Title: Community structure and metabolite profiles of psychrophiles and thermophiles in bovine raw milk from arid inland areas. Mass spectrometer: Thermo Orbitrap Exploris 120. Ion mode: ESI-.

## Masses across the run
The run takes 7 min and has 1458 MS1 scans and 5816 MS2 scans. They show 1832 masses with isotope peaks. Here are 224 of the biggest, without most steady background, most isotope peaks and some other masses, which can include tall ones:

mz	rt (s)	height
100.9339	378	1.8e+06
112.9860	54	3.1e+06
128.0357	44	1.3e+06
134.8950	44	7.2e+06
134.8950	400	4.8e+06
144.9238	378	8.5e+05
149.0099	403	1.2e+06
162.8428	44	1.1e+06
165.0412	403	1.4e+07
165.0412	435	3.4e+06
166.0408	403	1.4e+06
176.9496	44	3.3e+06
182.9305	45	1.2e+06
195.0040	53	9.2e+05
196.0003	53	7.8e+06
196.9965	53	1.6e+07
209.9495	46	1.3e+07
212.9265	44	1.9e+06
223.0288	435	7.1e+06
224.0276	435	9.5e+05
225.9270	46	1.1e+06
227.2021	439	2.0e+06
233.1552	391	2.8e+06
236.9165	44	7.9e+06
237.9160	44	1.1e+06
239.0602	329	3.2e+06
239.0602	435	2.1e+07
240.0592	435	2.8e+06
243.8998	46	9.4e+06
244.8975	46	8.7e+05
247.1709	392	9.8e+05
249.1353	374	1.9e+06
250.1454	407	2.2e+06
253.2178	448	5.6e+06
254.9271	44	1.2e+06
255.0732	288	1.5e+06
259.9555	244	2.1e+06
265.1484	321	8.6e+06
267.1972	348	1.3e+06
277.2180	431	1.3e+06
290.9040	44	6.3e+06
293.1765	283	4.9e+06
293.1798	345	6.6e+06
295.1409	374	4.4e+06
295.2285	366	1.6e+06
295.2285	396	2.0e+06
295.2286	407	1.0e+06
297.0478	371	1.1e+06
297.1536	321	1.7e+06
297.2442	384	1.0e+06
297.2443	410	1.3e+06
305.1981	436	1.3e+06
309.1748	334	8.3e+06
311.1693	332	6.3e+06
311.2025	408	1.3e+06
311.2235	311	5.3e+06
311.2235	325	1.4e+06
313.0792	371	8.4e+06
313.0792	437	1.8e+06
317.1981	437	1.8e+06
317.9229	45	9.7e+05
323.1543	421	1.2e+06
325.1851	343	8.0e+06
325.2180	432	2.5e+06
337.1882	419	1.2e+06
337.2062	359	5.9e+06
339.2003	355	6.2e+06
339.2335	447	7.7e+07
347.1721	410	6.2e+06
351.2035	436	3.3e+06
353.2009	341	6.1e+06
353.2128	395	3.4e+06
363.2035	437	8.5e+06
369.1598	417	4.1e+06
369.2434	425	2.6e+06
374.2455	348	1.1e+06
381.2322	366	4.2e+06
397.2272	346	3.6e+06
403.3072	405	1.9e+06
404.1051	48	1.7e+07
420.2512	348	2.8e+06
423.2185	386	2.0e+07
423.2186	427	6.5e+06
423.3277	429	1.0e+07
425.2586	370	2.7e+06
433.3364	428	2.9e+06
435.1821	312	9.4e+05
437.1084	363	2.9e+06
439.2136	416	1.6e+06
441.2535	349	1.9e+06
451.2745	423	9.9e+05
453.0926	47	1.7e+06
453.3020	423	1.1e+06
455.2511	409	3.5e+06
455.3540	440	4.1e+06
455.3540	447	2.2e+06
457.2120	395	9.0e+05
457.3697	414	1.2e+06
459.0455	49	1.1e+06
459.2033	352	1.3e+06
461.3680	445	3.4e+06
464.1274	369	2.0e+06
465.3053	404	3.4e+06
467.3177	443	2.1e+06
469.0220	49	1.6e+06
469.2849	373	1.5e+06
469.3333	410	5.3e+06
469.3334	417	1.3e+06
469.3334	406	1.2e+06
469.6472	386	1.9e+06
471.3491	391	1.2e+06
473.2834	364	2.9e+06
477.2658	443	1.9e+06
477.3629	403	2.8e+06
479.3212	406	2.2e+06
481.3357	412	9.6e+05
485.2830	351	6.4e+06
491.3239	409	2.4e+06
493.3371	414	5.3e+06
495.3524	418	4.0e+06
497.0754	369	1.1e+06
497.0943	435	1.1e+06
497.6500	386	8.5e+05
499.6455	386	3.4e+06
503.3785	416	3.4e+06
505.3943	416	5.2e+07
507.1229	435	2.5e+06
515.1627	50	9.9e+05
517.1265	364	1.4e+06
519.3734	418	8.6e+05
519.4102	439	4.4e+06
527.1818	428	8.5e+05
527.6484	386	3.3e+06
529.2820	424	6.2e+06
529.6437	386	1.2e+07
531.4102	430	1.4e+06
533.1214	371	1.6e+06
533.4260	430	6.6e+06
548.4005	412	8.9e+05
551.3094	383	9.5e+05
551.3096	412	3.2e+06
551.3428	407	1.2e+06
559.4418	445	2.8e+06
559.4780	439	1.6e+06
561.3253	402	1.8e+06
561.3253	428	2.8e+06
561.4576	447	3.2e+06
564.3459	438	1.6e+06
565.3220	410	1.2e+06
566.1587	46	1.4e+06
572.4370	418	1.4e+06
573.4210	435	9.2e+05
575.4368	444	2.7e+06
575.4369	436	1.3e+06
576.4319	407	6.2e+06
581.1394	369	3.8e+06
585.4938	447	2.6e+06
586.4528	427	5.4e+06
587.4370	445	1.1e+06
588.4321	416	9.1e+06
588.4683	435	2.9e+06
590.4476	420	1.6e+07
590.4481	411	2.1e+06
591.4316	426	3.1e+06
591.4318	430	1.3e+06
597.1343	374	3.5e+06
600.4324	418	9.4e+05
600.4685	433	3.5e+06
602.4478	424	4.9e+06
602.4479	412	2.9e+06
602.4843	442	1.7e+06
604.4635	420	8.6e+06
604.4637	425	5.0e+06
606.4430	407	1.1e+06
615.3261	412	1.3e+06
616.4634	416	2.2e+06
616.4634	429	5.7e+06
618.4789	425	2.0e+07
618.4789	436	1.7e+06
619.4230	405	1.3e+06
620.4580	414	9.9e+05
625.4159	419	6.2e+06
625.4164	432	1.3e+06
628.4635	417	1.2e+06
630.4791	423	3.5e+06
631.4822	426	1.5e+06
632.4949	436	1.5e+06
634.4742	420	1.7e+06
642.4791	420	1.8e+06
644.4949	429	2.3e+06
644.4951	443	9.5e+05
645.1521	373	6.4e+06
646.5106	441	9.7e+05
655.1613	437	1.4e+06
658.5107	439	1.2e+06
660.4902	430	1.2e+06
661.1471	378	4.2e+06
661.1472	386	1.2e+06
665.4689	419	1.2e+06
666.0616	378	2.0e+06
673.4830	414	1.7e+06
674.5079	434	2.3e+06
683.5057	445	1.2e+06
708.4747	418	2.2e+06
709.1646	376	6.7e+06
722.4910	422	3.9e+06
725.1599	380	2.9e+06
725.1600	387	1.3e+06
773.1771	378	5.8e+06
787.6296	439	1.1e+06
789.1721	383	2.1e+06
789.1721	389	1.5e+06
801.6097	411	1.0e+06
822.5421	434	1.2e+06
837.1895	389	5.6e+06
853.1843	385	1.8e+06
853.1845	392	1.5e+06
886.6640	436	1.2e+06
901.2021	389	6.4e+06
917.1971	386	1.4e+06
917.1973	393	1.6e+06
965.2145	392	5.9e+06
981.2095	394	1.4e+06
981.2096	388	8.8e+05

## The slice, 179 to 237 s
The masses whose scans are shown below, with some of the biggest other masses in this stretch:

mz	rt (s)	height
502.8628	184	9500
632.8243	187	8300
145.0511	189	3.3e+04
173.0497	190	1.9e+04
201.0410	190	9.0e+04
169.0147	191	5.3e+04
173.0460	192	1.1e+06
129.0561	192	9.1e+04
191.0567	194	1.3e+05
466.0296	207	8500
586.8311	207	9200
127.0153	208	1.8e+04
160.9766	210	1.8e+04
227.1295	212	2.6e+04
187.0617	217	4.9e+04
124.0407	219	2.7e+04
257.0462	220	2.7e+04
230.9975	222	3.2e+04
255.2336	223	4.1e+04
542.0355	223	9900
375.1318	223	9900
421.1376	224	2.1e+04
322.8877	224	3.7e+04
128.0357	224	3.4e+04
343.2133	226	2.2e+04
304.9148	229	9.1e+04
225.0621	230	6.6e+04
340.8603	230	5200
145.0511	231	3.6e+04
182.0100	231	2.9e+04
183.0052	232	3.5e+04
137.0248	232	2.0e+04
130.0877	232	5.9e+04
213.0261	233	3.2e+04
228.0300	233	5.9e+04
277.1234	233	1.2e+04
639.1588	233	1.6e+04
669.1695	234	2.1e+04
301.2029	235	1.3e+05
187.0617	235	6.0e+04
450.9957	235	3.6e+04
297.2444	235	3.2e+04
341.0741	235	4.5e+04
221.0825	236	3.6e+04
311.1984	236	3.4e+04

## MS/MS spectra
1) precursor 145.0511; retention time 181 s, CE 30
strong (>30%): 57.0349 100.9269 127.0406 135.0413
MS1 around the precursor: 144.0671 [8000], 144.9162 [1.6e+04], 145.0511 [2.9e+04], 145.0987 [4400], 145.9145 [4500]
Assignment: Ion formula C6H9O4-; adduct and structure open.
Assigned peaks: 127.0406: C6H7O3- (loss of H2O); 57.0349: C3H5O- (loss of C3H4O3)

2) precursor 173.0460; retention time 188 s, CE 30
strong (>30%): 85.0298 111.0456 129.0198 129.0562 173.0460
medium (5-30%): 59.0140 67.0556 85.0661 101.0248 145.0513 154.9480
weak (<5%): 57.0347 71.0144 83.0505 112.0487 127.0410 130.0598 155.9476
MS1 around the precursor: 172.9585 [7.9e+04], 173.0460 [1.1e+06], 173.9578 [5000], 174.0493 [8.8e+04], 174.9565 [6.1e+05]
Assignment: Ion formula C7H9O5-; adduct and structure open.
Assigned peaks: 173.0460: precursor; 145.0513: C6H9O4- (loss of CO); 129.0562: C6H9O3- (loss of CO2); 129.0198: C5H5O4- (loss of C2H4O); 111.0456: C6H7O2- (loss of CH2O3); 101.0248: C4H5O3- (loss of C3H4O2); 85.0661: C5H9O- (loss of C2O4); 85.0298: C4H5O2- (loss of C3H4O3); 83.0505: C5H7O- (loss of C2H2O4); 67.0556: C5H7-; 59.0140: C2H3O2-; 57.0347: C3H5O-

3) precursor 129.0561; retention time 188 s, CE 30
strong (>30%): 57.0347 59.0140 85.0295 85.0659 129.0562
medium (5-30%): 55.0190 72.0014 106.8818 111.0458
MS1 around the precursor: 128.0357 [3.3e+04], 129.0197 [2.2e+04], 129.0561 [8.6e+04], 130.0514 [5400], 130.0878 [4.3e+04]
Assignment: Ion formula C6H9O3-; adduct and structure open.
Assigned peaks: 129.0562: precursor; 111.0458: C6H7O2- (loss of H2O); 85.0659: C5H9O- (loss of CO2); 85.0295: C4H5O2- (loss of C2H4O); 59.0140: C2H3O2- (loss of C4H6O); 57.0347: C3H5O- (loss of C3H4O2); 55.0190: C3H3O- (loss of C3H6O2)

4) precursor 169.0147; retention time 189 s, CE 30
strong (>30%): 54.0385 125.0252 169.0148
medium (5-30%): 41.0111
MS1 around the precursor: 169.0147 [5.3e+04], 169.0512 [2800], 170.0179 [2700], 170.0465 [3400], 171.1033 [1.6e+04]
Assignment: Ion formula C7H5O5-; adduct and structure open.
Assigned peaks: 169.0148: precursor; 125.0252: C6H5O3- (loss of CO2)

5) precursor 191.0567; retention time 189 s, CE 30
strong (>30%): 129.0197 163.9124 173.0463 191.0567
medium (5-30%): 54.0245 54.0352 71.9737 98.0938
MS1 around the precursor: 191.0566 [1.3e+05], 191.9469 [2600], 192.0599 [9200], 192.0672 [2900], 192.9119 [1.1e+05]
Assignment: Ion formula C7H11O6-; adduct and structure open.
Assigned peaks: 191.0567: precursor; 173.0463: C7H9O5- (loss of H2O); 129.0197: C5H5O4- (loss of C2H6O2)

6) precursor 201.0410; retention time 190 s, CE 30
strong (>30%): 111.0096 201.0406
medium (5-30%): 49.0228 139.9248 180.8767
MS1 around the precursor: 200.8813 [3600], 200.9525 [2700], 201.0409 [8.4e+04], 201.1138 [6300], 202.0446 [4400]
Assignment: Ion formula C8H9O6-; adduct and structure open.
Candidates for C8H10O6 [M-H]-, with the chance of each: 0.28 6,9-dihydroxy-2,3,6,9-tetrahydro-1,4-dioxecine-5,10-dione, O=C1OCCOC(=O)C(O)C=CC1O; 0.05 Ethyl aconitate, CCOC(=O)C=C(CC(=O)O)C(=O)O; 0.04 2-(1,2-dihydroxypropyl)-1,3-dioxepine-4,7-dione, CC(O)C(O)C1OC(=O)C=CC(=O)O1; 0.04 2-[2-(2-ethoxy-2-oxoethyl)-3-oxooxiran-2-yl]acetic acid, CCOC(=O)CC1(CC(=O)O)OC1=O; 0.59 something else
Assigned peaks: 201.0406: precursor; 111.0096: C5H3O3- (loss of C3H6O3)

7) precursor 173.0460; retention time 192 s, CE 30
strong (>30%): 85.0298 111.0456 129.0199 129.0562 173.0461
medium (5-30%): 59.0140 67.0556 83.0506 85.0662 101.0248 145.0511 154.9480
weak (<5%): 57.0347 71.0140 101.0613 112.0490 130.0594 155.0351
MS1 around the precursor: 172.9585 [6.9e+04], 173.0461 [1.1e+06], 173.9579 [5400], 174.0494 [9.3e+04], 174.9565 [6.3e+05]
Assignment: Ion formula C7H9O5-; adduct and structure open.
Assigned peaks: 173.0461: precursor; 145.0511: C6H9O4- (loss of CO); 129.0562: C6H9O3- (loss of CO2); 129.0199: C5H5O4- (loss of C2H4O); 111.0456: C6H7O2- (loss of CH2O3); 101.0248: C4H5O3- (loss of C3H4O2); 85.0662: C5H9O- (loss of C2O4); 85.0298: C4H5O2- (loss of C3H4O3); 83.0506: C5H7O- (loss of C2H2O4); 67.0556: C5H7-; 59.0140: C2H3O2-; 57.0347: C3H5O-

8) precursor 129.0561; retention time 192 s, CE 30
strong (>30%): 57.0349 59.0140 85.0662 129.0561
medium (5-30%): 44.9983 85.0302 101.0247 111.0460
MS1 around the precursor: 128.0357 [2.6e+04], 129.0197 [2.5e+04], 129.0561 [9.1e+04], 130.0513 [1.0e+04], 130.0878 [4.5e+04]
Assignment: Ion formula C6H9O3-; adduct and structure open.
Assigned peaks: 129.0561: precursor; 111.0460: C6H7O2- (loss of H2O); 101.0247: C4H5O3- (loss of C2H4); 85.0662: C5H9O- (loss of CO2); 85.0302: C4H5O2- (loss of C2H4O); 59.0140: C2H3O2- (loss of C4H6O); 57.0349: C3H5O- (loss of C3H4O2); 44.9983: CHO2- (loss of C5H8O)

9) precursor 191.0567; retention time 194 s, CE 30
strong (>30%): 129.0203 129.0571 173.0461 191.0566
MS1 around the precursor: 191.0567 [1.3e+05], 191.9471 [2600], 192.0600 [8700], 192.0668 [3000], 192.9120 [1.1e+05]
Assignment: Ion formula C7H11O6-; adduct and structure open.
Assigned peaks: 191.0566: precursor; 173.0461: C7H9O5- (loss of H2O); 129.0203: C5H5O4- (loss of C2H6O2)

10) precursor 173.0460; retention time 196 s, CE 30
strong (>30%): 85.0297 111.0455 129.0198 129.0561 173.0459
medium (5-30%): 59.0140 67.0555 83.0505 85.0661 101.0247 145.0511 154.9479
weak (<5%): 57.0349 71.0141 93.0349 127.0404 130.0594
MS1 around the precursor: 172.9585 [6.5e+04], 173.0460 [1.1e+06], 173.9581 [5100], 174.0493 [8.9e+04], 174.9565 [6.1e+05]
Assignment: Ion formula C7H9O5-; adduct and structure open.
Assigned peaks: 173.0459: precursor; 145.0511: C6H9O4- (loss of CO); 129.0561: C6H9O3- (loss of CO2); 129.0198: C5H5O4- (loss of C2H4O); 111.0455: C6H7O2- (loss of CH2O3); 101.0247: C4H5O3- (loss of C3H4O2); 85.0661: C5H9O- (loss of C2O4); 85.0297: C4H5O2- (loss of C3H4O3); 83.0505: C5H7O- (loss of C2H2O4); 67.0555: C5H7-; 59.0140: C2H3O2-

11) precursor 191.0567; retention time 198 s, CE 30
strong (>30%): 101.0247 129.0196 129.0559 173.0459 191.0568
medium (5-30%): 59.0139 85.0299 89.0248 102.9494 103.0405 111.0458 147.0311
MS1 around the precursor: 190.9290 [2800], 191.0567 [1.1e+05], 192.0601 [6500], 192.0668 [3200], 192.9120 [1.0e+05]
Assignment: Ion formula C7H11O6-; adduct and structure open.
Assigned peaks: 191.0568: precursor; 173.0459: C7H9O5- (loss of H2O); 147.0311: C5H7O5- (loss of C2H4O); 129.0559: C6H9O3- (loss of CH2O3); 129.0196: C5H5O4- (loss of C2H6O2); 111.0458: C6H7O2- (loss of CH4O4); 103.0405: C4H7O3- (loss of C3H4O3); 101.0247: C4H5O3- (loss of C3H6O3); 89.0248: C3H5O3-; 85.0299: C4H5O2-; 59.0139: C2H3O2-

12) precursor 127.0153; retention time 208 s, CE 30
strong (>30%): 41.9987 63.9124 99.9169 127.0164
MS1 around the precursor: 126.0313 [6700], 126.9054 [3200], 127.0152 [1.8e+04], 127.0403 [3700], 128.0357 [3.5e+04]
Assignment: Ion formula C4H3N2O3-; adduct and structure open.
Assigned peaks: 127.0164: precursor; 41.9987: CNO- (loss of C3H3NO2)

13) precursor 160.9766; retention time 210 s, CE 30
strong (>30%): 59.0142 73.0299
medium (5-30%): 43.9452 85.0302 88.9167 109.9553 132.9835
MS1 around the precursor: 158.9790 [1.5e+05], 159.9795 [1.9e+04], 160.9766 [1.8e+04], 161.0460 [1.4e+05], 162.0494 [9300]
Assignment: No confident formula. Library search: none. The spectrum may be mixed.

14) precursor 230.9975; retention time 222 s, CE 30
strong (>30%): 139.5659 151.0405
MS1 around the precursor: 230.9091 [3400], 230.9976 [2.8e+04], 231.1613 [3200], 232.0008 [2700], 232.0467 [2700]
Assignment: Best ion formula, uncertain: C8H7O6S-. This ion alone may not settle the call.
Assigned peaks: 151.0405: C8H7O3- (loss of SO3)

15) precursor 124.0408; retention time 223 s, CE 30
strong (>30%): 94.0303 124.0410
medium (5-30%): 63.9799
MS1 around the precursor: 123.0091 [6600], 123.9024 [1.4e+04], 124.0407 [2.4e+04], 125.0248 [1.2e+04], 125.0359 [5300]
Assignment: Ion C6H6NO2-, likely [M-H]- of C6H7NO2; structure open. This scan alone may not settle the call.
Candidates for C6H7NO2 [M-H]-, with the chance of each: 0.14 5-(hydroxymethyl)-1H-pyrrole-2-carbaldehyde, O=Cc1ccc(CO)[nH]1; 0.03 3-(hydroxymethyl)-3H-pyridin-2-one, O=C1N=CC=CC1CO; 0.83 something else
Assigned peaks: 124.0410: precursor; 94.0303: C5H4NO- (loss of CH2O)

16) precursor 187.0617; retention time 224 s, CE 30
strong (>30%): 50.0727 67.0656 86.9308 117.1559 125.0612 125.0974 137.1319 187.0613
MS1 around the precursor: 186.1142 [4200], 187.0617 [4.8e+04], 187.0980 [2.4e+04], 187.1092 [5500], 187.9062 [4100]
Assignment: Best ion formula, uncertain: C8H11O5-. Much of the strong signal is not assigned to this ion.

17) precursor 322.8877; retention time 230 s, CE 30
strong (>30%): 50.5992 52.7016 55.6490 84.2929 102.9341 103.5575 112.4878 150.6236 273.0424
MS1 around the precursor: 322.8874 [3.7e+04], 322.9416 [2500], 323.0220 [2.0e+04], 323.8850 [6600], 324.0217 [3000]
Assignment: Likely inorganic or metal-containing ion. This scan alone may not settle the call.

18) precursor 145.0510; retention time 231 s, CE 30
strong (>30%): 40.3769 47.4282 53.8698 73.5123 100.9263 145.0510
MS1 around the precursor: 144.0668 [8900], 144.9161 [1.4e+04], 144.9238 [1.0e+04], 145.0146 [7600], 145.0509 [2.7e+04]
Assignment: Ion formula C6H9O4-; adduct and structure open. This scan alone may not settle the call. Much of the strong signal is not assigned to this ion. The spectrum may be mixed.

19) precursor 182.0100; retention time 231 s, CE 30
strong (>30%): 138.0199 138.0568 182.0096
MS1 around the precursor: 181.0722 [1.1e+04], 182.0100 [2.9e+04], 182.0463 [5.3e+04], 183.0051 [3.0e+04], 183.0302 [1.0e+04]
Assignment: Ion C7H4NO5-, likely [M-H]- of C7H5NO5; structure open. The spectrum may be mixed.

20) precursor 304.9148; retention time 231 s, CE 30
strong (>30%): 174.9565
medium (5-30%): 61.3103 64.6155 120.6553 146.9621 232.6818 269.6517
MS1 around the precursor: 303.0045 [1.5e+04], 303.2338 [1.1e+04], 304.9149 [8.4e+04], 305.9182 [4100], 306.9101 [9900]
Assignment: Likely inorganic or metal-containing ion. This scan alone may not settle the call.

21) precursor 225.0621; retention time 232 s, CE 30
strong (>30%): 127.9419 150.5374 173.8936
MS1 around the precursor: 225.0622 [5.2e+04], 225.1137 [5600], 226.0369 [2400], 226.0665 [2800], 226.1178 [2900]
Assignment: Ion formula C7H13O8-; adduct and structure open. This scan alone may not settle the call. Much of the strong signal is not assigned to this ion.

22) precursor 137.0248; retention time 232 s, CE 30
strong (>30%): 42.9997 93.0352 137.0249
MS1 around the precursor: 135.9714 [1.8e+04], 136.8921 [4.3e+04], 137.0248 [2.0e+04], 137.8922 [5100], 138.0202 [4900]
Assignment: Ion C7H5O3-, likely [M-H]- of C7H6O3; structure open. This scan alone may not settle the call. The spectrum may be mixed.
Candidates for C7H6O3 [M-H]-, with the chance of each: 0.37 Salicylic acid, O=C(O)c1ccccc1O; 0.06 4-Hydroxybenzoic acid, O=C(O)c1ccc(O)cc1; 0.05 3-hydroxybenzoic acid, O=C(O)c1cccc(O)c1; 0.52 something else
Assigned peaks: 137.0249: precursor; 93.0352: C6H5O- (loss of CO2)

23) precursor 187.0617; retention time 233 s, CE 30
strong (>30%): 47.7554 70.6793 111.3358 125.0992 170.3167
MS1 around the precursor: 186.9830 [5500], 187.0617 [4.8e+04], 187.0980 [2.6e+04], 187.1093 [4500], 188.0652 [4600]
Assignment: Ion formula C8H11O5-; adduct and structure open. This scan alone may not settle the call. Much of the strong signal is not assigned to this ion.

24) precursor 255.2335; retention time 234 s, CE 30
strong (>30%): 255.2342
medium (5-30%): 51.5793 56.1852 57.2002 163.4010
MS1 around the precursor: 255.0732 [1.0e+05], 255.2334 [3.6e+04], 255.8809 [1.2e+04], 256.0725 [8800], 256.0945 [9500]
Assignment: Ion formula C16H31O2-; adduct and structure open. This scan alone may not settle the call. The spectrum may be mixed.

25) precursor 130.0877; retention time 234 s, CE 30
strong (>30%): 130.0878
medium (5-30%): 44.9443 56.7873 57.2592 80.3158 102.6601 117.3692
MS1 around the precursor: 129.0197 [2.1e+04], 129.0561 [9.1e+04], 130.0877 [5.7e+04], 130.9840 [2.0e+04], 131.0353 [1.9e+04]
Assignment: Ion formula C6H12NO2-; adduct and structure open. This scan alone may not settle the call.

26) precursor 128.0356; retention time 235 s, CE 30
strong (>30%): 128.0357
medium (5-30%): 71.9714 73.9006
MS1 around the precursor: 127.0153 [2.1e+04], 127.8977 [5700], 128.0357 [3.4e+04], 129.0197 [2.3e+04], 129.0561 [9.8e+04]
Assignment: Ion formula C5H6NO3-; adduct and structure open. This scan alone may not settle the call.

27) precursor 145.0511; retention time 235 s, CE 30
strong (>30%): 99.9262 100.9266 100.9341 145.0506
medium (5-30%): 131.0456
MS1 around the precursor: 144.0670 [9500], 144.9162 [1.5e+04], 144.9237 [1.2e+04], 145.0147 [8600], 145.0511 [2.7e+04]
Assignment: Best ion formula, uncertain: C6H9O4-. Much of the strong signal is not assigned to this ion. The spectrum may be mixed.

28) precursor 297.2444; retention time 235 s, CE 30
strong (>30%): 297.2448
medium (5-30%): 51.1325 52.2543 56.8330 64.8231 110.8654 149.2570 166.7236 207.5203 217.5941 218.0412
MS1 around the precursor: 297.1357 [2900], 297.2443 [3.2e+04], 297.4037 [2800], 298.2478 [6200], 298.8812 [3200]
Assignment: Best ion formula, uncertain: C18H33O3-. This scan alone may not settle the call. Much of the strong signal is not assigned to this ion.

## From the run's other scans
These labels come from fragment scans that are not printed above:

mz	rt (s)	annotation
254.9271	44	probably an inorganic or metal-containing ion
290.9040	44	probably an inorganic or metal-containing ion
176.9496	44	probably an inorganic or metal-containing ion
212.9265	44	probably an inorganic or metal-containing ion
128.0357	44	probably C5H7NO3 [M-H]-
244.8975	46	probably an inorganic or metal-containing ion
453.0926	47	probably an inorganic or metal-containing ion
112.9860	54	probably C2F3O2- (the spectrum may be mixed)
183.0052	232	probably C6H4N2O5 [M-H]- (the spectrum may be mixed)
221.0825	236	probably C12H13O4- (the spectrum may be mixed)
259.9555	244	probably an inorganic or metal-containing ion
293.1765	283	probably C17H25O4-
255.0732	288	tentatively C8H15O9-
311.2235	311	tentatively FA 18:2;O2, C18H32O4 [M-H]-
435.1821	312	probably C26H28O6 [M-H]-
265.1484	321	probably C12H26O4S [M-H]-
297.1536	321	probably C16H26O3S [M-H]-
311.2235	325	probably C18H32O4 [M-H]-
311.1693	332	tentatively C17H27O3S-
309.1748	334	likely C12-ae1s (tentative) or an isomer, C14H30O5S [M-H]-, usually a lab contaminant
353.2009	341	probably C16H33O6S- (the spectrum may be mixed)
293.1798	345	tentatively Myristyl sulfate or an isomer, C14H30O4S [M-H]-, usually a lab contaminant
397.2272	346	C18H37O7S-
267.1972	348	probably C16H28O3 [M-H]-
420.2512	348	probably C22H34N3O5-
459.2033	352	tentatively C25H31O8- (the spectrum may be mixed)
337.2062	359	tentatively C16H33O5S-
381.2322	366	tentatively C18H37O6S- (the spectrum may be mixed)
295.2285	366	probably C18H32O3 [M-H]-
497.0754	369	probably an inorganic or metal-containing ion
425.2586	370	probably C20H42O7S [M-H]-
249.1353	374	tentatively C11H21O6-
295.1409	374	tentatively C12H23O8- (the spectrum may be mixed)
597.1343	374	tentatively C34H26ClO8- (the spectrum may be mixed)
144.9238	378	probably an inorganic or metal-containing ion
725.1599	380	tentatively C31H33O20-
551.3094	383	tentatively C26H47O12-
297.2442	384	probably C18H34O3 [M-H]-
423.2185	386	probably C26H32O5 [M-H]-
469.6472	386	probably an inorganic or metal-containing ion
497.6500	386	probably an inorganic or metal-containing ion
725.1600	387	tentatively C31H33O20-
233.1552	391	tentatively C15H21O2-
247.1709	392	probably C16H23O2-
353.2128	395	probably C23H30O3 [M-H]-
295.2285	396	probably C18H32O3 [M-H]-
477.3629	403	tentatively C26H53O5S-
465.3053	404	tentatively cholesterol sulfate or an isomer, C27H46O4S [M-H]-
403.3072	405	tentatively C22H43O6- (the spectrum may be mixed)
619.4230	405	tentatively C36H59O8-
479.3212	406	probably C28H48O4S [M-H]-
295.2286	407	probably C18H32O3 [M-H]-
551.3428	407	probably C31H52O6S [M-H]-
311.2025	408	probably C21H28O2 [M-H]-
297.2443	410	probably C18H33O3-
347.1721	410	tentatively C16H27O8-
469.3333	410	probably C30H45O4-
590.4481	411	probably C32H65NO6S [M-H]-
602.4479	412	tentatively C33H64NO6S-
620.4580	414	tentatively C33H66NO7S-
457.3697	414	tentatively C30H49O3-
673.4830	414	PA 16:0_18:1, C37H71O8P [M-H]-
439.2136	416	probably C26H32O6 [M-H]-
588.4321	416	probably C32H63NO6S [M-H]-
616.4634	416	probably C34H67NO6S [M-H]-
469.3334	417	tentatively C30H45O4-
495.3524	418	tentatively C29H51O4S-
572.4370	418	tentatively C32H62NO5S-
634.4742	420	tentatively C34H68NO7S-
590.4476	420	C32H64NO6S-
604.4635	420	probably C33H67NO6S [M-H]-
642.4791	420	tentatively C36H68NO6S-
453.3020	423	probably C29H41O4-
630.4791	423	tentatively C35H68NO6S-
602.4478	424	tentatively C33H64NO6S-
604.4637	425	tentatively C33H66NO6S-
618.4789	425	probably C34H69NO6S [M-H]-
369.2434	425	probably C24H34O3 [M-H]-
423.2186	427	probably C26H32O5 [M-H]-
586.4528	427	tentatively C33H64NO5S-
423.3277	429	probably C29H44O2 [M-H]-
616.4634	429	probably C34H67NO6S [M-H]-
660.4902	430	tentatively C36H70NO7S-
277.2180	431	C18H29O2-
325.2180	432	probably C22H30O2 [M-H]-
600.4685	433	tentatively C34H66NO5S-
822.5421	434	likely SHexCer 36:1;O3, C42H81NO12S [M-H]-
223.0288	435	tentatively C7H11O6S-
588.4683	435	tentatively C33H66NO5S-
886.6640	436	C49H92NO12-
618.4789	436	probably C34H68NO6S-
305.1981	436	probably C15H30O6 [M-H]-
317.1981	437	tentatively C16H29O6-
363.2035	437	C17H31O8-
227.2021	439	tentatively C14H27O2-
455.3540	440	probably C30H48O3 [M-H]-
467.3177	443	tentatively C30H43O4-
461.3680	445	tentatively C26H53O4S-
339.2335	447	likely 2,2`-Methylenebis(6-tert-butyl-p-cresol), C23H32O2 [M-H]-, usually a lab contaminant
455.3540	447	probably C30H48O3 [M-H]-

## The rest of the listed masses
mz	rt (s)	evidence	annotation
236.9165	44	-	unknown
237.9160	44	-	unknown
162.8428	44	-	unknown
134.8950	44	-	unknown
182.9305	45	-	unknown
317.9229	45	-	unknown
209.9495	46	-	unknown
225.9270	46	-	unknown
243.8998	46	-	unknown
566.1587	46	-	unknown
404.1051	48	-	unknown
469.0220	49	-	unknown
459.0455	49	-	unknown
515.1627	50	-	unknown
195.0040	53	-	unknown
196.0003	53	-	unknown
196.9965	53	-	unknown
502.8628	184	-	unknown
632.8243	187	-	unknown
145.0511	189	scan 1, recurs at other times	C6H9O4- (perhaps background, or a peak's tail)
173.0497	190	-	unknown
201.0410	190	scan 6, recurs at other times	C8H9O6- (perhaps background, or a peak's tail)
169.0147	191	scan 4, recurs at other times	C7H5O5- (perhaps background, or a peak's tail)
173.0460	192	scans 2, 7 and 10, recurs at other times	C7H9O5- (perhaps background, or a peak's tail)
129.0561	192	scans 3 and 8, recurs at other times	C6H9O3- (perhaps background, or a peak's tail)
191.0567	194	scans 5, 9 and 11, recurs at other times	C7H11O6- (perhaps background, or a peak's tail)
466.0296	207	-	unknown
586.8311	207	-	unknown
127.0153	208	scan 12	C4H3N2O3-
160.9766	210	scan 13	unknown
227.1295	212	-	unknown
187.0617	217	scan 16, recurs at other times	tentatively C8H11O5- (the spectrum may be mixed) (perhaps background, or a peak's tail)
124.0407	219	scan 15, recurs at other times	probably C6H7NO2 [M-H]- (perhaps background, or a peak's tail)
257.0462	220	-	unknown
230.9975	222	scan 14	tentatively C8H7O6S-
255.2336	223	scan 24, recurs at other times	probably C16H31O2- (the spectrum may be mixed) (perhaps background, or a peak's tail)
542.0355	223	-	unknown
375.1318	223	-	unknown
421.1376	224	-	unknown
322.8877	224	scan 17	probably an inorganic or metal-containing ion
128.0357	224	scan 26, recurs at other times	probably C5H6NO3- (perhaps background, or a peak's tail)
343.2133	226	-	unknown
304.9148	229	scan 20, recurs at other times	probably an inorganic or metal-containing ion (perhaps background, or a peak's tail)
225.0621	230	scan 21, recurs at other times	probably C7H13O8- (the spectrum may be mixed) (perhaps background, or a peak's tail)
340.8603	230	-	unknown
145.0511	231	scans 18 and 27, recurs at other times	probably C6H9O4- (the spectrum may be mixed) (perhaps background, or a peak's tail)
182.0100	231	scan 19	probably C7H5NO5 [M-H]- (the spectrum may be mixed)
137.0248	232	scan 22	probably C7H6O3 [M-H]- (the spectrum may be mixed)
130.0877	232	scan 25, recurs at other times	probably C6H12NO2- (perhaps background, or a peak's tail)
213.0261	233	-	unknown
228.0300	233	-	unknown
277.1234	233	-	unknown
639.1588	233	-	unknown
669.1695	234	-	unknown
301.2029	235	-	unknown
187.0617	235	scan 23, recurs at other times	probably C8H11O5- (the spectrum may be mixed) (perhaps background, or a peak's tail)
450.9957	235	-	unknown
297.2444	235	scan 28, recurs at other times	tentatively C18H33O3- (the spectrum may be mixed) (perhaps background, or a peak's tail)
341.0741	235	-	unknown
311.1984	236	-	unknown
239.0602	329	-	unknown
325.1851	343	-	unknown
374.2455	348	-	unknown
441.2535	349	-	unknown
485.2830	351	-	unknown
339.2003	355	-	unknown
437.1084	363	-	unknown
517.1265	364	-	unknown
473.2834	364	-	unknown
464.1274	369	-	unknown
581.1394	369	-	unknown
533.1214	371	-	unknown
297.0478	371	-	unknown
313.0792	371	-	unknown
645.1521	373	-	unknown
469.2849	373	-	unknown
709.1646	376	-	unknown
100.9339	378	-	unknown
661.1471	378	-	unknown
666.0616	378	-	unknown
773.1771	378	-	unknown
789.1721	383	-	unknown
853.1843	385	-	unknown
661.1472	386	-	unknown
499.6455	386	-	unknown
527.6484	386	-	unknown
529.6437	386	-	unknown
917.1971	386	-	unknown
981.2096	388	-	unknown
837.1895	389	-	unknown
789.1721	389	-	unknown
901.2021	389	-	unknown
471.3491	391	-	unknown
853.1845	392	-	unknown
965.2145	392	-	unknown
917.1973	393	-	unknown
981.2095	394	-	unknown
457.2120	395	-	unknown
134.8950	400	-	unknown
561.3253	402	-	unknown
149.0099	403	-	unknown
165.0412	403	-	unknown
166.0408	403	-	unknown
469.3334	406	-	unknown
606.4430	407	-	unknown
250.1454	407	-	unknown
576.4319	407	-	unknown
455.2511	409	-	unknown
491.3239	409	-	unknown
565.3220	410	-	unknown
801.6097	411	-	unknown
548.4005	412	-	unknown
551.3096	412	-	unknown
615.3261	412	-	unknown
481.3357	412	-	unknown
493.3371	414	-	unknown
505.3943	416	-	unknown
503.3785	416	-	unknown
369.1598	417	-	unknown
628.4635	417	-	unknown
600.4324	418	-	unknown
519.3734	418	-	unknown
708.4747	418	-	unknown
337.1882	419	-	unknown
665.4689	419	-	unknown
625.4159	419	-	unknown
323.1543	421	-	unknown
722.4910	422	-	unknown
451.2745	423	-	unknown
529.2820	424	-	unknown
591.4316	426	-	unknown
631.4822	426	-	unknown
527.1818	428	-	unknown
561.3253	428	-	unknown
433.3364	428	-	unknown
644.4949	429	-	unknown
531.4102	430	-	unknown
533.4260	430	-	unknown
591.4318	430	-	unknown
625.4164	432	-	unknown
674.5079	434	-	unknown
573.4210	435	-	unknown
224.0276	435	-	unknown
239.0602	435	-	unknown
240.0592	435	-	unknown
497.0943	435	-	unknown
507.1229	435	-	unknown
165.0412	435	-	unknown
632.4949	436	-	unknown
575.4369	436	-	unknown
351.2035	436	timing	probably [M+HCOO]- of the molecule that gives 305.1981 (C15H30O6)
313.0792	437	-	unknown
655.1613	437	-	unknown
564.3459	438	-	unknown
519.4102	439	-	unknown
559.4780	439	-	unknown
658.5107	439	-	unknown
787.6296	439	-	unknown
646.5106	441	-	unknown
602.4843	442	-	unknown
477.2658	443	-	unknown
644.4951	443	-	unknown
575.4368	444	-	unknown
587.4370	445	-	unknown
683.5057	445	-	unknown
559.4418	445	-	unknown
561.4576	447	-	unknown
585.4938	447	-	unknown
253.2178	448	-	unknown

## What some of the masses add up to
- At 436 s, 2 masses probably come from one molecule, C15H30O6: 305.1981 [M-H]- and 351.2035 [M+HCOO]-.